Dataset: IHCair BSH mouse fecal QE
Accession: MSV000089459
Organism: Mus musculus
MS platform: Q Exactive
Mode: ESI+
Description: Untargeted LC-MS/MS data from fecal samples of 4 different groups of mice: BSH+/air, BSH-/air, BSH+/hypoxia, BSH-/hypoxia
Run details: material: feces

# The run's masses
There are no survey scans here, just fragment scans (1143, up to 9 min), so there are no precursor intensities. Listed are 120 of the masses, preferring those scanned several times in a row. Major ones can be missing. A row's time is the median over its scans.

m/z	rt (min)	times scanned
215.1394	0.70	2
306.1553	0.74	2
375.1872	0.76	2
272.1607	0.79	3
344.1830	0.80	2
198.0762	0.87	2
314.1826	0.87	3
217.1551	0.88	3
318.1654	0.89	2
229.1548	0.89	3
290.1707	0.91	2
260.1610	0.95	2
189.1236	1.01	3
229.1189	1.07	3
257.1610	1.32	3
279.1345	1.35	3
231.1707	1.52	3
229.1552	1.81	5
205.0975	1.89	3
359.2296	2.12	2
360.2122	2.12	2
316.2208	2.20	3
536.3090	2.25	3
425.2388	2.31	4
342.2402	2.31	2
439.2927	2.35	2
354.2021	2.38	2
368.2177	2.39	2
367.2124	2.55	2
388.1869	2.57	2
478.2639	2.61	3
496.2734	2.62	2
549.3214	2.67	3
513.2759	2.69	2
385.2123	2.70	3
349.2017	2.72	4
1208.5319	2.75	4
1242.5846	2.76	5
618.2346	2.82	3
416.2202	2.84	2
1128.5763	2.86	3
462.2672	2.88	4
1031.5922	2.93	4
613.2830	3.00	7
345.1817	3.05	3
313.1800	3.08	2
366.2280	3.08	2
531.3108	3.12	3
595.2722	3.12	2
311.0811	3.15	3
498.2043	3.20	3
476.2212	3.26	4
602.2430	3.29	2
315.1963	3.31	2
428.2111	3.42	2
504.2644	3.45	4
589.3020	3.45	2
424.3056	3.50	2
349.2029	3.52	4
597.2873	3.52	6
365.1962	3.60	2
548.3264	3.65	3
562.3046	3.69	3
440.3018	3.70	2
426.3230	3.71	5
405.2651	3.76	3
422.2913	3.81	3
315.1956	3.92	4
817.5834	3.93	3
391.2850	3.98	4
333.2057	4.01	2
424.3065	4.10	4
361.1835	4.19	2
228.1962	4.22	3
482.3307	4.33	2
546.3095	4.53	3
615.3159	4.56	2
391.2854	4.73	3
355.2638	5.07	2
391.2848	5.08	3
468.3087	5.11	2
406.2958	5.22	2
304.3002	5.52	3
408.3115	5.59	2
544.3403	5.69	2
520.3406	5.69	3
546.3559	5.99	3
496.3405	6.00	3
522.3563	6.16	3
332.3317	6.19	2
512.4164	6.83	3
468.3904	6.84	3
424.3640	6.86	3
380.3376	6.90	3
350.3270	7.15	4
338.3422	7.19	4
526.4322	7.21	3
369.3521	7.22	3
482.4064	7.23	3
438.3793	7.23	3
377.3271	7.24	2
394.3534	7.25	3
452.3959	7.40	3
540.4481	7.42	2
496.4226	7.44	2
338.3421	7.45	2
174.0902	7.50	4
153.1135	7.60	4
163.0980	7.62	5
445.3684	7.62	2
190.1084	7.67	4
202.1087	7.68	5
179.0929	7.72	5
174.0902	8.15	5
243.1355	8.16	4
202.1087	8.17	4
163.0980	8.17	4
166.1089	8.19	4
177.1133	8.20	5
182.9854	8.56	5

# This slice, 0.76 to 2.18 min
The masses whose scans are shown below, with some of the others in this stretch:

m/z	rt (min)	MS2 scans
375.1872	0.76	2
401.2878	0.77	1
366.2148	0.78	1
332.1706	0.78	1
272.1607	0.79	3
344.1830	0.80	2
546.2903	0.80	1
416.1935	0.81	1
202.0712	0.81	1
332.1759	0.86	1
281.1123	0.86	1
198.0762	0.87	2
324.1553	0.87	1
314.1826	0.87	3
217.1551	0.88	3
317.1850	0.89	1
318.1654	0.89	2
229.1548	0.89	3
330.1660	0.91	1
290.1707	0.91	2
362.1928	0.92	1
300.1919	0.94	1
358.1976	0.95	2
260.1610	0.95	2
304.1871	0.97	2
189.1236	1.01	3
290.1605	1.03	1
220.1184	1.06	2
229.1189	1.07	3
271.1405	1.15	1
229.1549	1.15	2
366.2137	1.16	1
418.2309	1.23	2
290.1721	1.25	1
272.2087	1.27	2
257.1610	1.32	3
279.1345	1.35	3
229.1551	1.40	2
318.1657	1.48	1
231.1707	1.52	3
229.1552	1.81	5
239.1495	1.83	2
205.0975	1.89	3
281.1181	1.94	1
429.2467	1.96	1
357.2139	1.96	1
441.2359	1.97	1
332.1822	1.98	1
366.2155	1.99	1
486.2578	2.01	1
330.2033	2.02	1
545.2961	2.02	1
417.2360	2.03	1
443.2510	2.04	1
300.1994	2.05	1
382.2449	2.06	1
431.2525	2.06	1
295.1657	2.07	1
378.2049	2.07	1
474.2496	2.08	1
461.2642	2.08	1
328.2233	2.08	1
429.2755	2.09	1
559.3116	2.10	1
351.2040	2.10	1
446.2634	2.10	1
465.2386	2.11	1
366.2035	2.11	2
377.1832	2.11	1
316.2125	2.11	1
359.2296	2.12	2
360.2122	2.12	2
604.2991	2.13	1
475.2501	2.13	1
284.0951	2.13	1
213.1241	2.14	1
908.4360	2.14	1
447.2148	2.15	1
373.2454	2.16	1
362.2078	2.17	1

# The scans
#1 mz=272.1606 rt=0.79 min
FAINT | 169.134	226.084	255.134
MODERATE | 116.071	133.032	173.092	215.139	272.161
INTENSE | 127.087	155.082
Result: [M+H]+ of C12H21N3O4; a weak lead is Gly-Pro-Val, CC(C)C(NC(=O)C1CCCN1C(=O)CN)C(=O)O or something close to it. (p = 0.53) Likely class: Polypeptides.

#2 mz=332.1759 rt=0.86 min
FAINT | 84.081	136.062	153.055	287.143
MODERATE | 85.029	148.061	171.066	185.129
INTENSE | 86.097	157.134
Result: Fragments with one fitting formula: 157.134 C8H17N2O+, 86.097 C5H12N+, 85.029 C4H5O2+, 84.081 C5H10N+. Often a marker: 86.097 (leucine or isoleucine immonium); isomers are possible.

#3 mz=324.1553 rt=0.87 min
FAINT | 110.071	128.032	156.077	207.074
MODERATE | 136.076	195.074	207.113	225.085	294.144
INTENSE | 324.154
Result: Losses from the precursor: CH2O to 294.144. Fragments with one fitting formula: 156.077 C6H10N3O2+, 136.076 C8H10NO+, 110.071 C5H8N3+. Often a marker: 136.076 (tyrosine immonium), 110.071 (histidine immonium); isomers are possible.

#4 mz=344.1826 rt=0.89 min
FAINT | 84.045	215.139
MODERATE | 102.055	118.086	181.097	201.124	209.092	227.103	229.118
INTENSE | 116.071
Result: [M+H]+ of C15H25N3O6; probably Glu-Val-Pro, CC(C)C(NC(=O)C(N)CCC(=O)O)C(=O)N1CCCC1C(=O)O or a near isomer. (p = 0.72)

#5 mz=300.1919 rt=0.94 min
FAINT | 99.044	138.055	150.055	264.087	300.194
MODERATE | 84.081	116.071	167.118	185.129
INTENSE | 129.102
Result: Best ion formula, uncertain: C14H26N3O4+. (p = 0.51)

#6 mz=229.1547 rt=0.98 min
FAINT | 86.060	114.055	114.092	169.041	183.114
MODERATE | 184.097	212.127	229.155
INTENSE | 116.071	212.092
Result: Ion C11H21N2O3+, likely [M+H]+ of C11H20N2O3; structure open.

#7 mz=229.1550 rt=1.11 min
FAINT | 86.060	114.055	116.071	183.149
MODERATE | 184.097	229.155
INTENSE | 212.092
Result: Ion C11H21N2O3+, likely [M+H]+ of C11H20N2O3; structure open. Much of the strong signal is not assigned to this ion.

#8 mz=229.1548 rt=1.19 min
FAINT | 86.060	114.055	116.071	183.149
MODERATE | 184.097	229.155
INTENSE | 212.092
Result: Best ion formula, uncertain: C11H21N2O3+. May be an in-source fragment. Much of the strong signal is not assigned to this ion.

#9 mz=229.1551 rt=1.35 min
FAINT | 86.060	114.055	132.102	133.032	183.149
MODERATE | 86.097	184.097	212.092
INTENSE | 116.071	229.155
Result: [M+H]+ of C11H20N2O3; a weak lead is H-Ile-Pro-OH, CCC(C)C(N)C(=O)N1CCCC1C(=O)O or something close to it. (p = 0.51) Likely class: Carboxylic acids and derivatives.

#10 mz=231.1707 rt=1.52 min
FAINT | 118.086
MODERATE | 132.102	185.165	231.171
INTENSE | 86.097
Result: Ion C11H23N2O3+, likely [M+H]+ of C11H22N2O3; structure open. (p = 0.99)

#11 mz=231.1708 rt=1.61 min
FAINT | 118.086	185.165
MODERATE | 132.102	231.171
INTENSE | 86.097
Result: [M+H]+ of C11H22N2O3; a weak lead is H-Ile-Val-OH, CCC(C)C(N)C(=O)NC(C(=O)O)C(C)C or something close to it. (p = 0.51) Likely class: Carboxylic acids and derivatives.

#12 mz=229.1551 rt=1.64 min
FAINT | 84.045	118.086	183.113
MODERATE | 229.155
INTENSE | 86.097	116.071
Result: [M+H]+ of C11H20N2O3; a weak lead is H-Ile-Pro-OH, CCC(C)C(N)C(=O)N1CCCC1C(=O)O or something close to it. (p = 0.51).
Candidates for C11H20N2O3 [M+H]+, with the chance of each:
  H-Ile-Pro-OH, CCC(C)C(N)C(=O)N1CCCC1C(=O)O 0.18
  Leucylproline, CC(C)CC(N)C(=O)N1CCCC1C(=O)O 0.14
  not listed 0.68

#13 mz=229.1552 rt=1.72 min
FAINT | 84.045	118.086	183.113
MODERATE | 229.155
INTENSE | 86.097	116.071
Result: [M+H]+ of C11H20N2O3; a weak lead is H-Ile-Pro-OH, CCC(C)C(N)C(=O)N1CCCC1C(=O)O or something close to it. (p = 0.51). Likely class: Carboxylic acids and derivatives.
Candidates for C11H20N2O3 [M+H]+, with the chance of each:
  H-Ile-Pro-OH, CCC(C)C(N)C(=O)N1CCCC1C(=O)O 0.18
  Leucylproline, CC(C)CC(N)C(=O)N1CCCC1C(=O)O 0.14
  not listed 0.68

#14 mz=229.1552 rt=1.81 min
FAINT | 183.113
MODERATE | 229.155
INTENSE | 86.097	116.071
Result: [M+H]+ of C11H20N2O3; a weak lead is H-Ile-Pro-OH, CCC(C)C(N)C(=O)N1CCCC1C(=O)O or something close to it. (p = 0.57).
Candidates for C11H20N2O3 [M+H]+, with the chance of each:
  H-Ile-Pro-OH, CCC(C)C(N)C(=O)N1CCCC1C(=O)O 0.39
  Leucylproline, CC(C)CC(N)C(=O)N1CCCC1C(=O)O 0.26
  1-[(2S)-2-aminohexanoyl]pyrrolidine-2-carboxylic acid, CCCCC(N)C(=O)N1CCCC1C(=O)O 0.03
  not listed 0.32

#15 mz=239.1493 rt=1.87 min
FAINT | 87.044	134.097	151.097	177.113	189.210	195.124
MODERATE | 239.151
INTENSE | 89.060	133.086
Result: [M+H]+ of C10H22O6, probably pentaethylene glycol, OCCOCCOCCOCCOCCO. (p = 0.90).
Candidates for C10H22O6 [M+H]+, with the chance of each:
  pentaethylene glycol, OCCOCCOCCOCCOCCO 0.90
  not listed 0.10

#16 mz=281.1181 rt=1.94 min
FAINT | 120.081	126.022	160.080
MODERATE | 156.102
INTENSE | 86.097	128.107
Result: Tentative formulas, best first: C10H21N2O5S+, score 0.09. Fragments with one fitting formula: 156.102 C8H14NO2+, 128.107 C7H14NO+, 86.097 C5H12N+. Often a marker: 86.097 (leucine or isoleucine immonium); isomers are possible.

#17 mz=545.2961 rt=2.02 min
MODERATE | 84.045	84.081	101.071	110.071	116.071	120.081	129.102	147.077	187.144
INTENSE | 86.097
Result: Fragments with one fitting formula: 147.077 C5H11N2O3+, 120.081 C8H10N+, 116.071 C5H10NO2+, 86.097 C5H12N+, 84.045 C4H6NO+. Often a marker: 120.081 (phenylalanine immonium), 86.097 (leucine or isoleucine immonium), 84.045 (glutamate or glutamine fragment); isomers are possible.

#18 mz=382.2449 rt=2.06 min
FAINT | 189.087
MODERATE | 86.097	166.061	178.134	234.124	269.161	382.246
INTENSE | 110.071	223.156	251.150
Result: Ion C18H32N5O4+, likely [M+H]+ of C18H31N5O4; structure open. (p = 0.97).
Candidates for C18H31N5O4 [M+H]+, with the chance of each:
  CC(C)CC(N)C(=O)NC(Cc1cnc[nH]1)C(=O)NC(CC(C)C)C(=O)O 0.15
  CCC(C)C(NC(=O)C(Cc1cnc[nH]1)NC(=O)C(N)CC(C)C)C(=O)O 0.09
  CCC(C)C(N)C(=O)NC(Cc1cnc[nH]1)C(=O)NC(CC(C)C)C(=O)O 0.05
  CCC(C)C(N)C(=O)NC(Cc1cnc[nH]1)C(=O)NC(C(=O)O)C(C)CC 0.04
  not listed 0.67

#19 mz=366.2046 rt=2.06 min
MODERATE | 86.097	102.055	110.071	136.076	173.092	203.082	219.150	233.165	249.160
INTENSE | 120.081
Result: Fragments with one fitting formula: 173.092 C7H13N2O3+, 136.076 C8H10NO+, 120.081 C8H10N+, 110.071 C5H8N3+, 86.097 C5H12N+. Often a marker: 136.076 (tyrosine immonium), 120.081 (phenylalanine immonium), 110.071 (histidine immonium); isomers are possible.

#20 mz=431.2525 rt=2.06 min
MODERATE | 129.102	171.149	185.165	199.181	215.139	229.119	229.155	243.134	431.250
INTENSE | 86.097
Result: Ion C19H35N4O7+, likely [M+H]+ of C19H34N4O7; structure open. (p = 0.89)

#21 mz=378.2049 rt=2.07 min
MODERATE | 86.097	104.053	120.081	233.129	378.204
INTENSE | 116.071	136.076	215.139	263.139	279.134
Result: Tentative formulas, best first: C16H32N3O5S+, score 0.11. Fragments with one fitting formula: 136.076 C8H10NO+, 120.081 C8H10N+, 116.071 C5H10NO2+, 86.097 C5H12N+. Often a marker: 136.076 (tyrosine immonium), 120.081 (phenylalanine immonium), 86.097 (leucine or isoleucine immonium); isomers are possible.

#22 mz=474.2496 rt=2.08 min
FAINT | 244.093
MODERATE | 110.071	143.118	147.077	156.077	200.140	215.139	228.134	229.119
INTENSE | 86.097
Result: Fragments with one fitting formula: 156.077 C6H10N3O2+, 147.077 C5H11N2O3+, 143.118 C7H15N2O+, 110.071 C5H8N3+, 86.097 C5H12N+. Often a marker: 86.097 (leucine or isoleucine immonium); isomers are possible.

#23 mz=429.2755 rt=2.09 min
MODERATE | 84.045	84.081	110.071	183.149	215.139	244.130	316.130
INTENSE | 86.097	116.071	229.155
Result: Tentative formulas, best first: C25H37N2O4+, score 0.53. Top candidate: [M+H]+ of C25H36N2O4. Fragments with one fitting formula: 116.071 C5H10NO2+, 86.097 C5H12N+, 84.081 C5H10N+, 84.045 C4H6NO+. Often a marker: 86.097 (leucine or isoleucine immonium), 84.081 (lysine or pipecolate immonium), 84.045 (glutamate or glutamine fragment); isomers are possible.

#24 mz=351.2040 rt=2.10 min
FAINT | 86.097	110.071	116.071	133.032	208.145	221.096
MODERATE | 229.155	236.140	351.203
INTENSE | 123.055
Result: Ion C17H27N4O4+, likely [M+H]+ of C17H26N4O4; structure open. (p = 0.78) Likely class: Carboxylic acids and derivatives.

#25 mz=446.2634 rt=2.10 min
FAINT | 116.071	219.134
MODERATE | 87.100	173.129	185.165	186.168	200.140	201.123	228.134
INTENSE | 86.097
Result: Tentative formulas, best first: C22H37N3NaO5+, score 0.19. Fragments with one fitting formula: 173.129 C8H17N2O2+, 116.071 C5H10NO2+, 86.097 C5H12N+. Often a marker: 86.097 (leucine or isoleucine immonium); isomers are possible.

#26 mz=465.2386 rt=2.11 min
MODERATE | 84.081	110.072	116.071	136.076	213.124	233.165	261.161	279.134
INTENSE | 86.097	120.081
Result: Tentative formulas, best first: C27H33N2O5+, score 0.63. Top candidate: [M+H]+ of C27H32N2O5. Fragments with one fitting formula: 136.076 C8H10NO+, 120.081 C8H10N+, 116.071 C5H10NO2+, 86.097 C5H12N+. Often a marker: 136.076 (tyrosine immonium), 120.081 (phenylalanine immonium), 86.097 (leucine or isoleucine immonium); isomers are possible.

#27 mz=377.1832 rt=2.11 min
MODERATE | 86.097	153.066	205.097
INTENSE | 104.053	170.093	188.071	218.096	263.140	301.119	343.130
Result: Tentative formulas, best first: C18H25N4O5+, score 0.39. Fragments with one fitting formula: 170.093 C7H12N3O2+, 153.066 C7H9N2O2+, 86.097 C5H12N+. Often a marker: 86.097 (leucine or isoleucine immonium); isomers are possible.

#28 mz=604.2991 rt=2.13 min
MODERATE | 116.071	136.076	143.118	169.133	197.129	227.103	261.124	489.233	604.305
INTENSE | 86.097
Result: [M+H]+ of C29H41N5O9; a weak lead is beta-casochemotide-1, CC(C)C(NC(=O)C1CCCN1C(=O)C(N)Cc1ccc(O)cc1)C(=O)NC(CCC(=O)O)C(=O)N1CCCC1C(=O)O or something close to it. (p = 0.68) Likely class: Polypeptides. A better scan would help confirm this.

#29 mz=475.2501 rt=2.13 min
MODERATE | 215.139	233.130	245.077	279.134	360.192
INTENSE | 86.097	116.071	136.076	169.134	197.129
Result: Fragments with one fitting formula: 169.134 C9H17N2O+, 136.076 C8H10NO+, 116.071 C5H10NO2+, 86.097 C5H12N+. Often a marker: 136.076 (tyrosine immonium), 86.097 (leucine or isoleucine immonium); isomers are possible.

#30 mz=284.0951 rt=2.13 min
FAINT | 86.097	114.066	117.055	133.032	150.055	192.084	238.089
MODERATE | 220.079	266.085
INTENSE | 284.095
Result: Tentative formulas, best first: C13H18NO4S+, score 0.87. Top candidate: [M+H]+ of C13H17NO4S. Losses from the precursor: H2O to 266.085, CH2O2 to 238.089, CH2O2 + H2O to 220.079. Fragments with one fitting formula: 117.055 C5H9O3+, 86.097 C5H12N+. Often a marker: 86.097 (leucine or isoleucine immonium); isomers are possible.

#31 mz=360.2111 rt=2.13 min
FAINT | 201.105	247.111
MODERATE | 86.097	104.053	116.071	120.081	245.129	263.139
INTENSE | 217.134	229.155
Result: Fragments with one fitting formula: 120.081 C8H10N+, 116.071 C5H10NO2+, 86.097 C5H12N+. Often a marker: 120.081 (phenylalanine immonium), 86.097 (leucine or isoleucine immonium); isomers are possible.

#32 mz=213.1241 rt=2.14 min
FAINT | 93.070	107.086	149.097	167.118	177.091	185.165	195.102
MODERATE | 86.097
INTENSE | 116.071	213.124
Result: [M+H]+ of C10H16N2O3; a weak lead is Pro-Pro, O=C(O)C1CCCN1C(=O)C1CCCN1 or something close to it. (p = 0.53)

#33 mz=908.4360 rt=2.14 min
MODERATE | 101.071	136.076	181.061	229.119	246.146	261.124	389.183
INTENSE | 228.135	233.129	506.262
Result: Best ion formula, uncertain: C40H62N9O15+. (p = 0.57)

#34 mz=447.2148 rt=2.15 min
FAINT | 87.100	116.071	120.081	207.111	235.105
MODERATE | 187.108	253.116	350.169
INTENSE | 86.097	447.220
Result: Fragments with one fitting formula: 120.081 C8H10N+, 116.071 C5H10NO2+, 86.097 C5H12N+.

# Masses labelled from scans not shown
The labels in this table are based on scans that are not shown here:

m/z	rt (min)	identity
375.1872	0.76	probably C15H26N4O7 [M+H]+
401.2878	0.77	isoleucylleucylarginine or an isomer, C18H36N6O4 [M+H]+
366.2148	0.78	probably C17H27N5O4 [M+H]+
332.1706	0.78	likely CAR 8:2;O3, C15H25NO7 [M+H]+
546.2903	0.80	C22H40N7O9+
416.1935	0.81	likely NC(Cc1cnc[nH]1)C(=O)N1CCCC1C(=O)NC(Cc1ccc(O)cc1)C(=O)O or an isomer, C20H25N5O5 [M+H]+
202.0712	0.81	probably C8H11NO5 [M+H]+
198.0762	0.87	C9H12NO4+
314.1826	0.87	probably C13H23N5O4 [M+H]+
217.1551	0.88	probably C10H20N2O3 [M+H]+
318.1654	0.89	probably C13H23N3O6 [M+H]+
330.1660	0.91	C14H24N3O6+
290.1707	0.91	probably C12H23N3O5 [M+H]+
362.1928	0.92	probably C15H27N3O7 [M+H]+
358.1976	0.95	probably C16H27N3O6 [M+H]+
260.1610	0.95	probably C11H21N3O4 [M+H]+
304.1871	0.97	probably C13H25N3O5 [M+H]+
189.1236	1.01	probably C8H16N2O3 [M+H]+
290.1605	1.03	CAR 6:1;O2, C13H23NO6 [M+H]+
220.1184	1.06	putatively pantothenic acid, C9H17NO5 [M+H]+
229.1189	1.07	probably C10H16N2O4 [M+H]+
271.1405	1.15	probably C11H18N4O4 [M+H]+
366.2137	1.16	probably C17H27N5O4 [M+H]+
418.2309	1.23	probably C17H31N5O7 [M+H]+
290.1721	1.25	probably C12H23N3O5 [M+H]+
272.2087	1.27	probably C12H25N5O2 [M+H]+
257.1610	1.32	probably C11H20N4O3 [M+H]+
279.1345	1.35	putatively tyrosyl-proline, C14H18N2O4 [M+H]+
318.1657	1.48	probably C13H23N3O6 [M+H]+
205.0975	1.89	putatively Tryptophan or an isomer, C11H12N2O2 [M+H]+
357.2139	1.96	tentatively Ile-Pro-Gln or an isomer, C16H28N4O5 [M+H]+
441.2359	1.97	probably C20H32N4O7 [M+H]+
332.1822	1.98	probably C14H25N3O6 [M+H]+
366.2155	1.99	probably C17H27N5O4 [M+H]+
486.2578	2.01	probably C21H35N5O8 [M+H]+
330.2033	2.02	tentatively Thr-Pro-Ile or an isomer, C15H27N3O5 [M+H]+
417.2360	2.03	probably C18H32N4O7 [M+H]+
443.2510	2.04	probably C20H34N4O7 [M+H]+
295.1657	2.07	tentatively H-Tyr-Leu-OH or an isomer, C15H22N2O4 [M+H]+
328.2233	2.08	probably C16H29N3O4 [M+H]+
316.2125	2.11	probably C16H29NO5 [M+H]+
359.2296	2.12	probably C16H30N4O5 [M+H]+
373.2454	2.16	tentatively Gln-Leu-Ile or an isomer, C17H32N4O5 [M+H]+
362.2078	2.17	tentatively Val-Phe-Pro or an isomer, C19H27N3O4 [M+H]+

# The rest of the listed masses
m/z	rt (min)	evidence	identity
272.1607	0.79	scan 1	tentatively Gly-Pro-Val or an isomer, C12H21N3O4 [M+H]+
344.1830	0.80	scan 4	likely Glu-Val-Pro or an isomer, C15H25N3O6 [M+H]+
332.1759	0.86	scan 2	no label
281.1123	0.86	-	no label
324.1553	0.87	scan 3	no label
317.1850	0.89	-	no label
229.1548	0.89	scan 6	probably C11H20N2O3 [M+H]+
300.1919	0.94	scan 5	tentatively C14H26N3O4+
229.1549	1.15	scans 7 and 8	probably C11H20N2O3 [M+H]+ (the spectrum may be mixed)
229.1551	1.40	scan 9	tentatively H-Ile-Pro-OH or an isomer, C11H20N2O3 [M+H]+
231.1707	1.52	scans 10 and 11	tentatively H-Ile-Val-OH or an isomer, C11H22N2O3 [M+H]+
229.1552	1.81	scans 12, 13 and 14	tentatively H-Ile-Pro-OH or an isomer, C11H20N2O3 [M+H]+
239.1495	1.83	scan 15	likely pentaethylene glycol, C10H22O6 [M+H]+, usually a lab contaminant
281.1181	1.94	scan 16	no label
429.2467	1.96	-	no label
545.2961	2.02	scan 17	no label
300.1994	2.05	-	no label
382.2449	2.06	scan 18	probably C18H31N5O4 [M+H]+
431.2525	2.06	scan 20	probably C19H34N4O7 [M+H]+
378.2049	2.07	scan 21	no label
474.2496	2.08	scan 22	no label
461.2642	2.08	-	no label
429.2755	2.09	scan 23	no label
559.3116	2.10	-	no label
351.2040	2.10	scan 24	probably C17H26N4O4 [M+H]+
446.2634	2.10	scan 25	no label
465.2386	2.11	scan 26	no label
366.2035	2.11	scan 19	no label
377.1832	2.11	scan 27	no label
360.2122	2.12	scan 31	no label
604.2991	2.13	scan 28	tentatively beta-casochemotide-1 or an isomer, C29H41N5O9 [M+H]+
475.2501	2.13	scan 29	no label
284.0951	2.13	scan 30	no label
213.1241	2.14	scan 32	tentatively Pro-Pro or an isomer, C10H16N2O3 [M+H]+
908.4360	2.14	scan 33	tentatively C40H62N9O15+
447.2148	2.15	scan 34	no label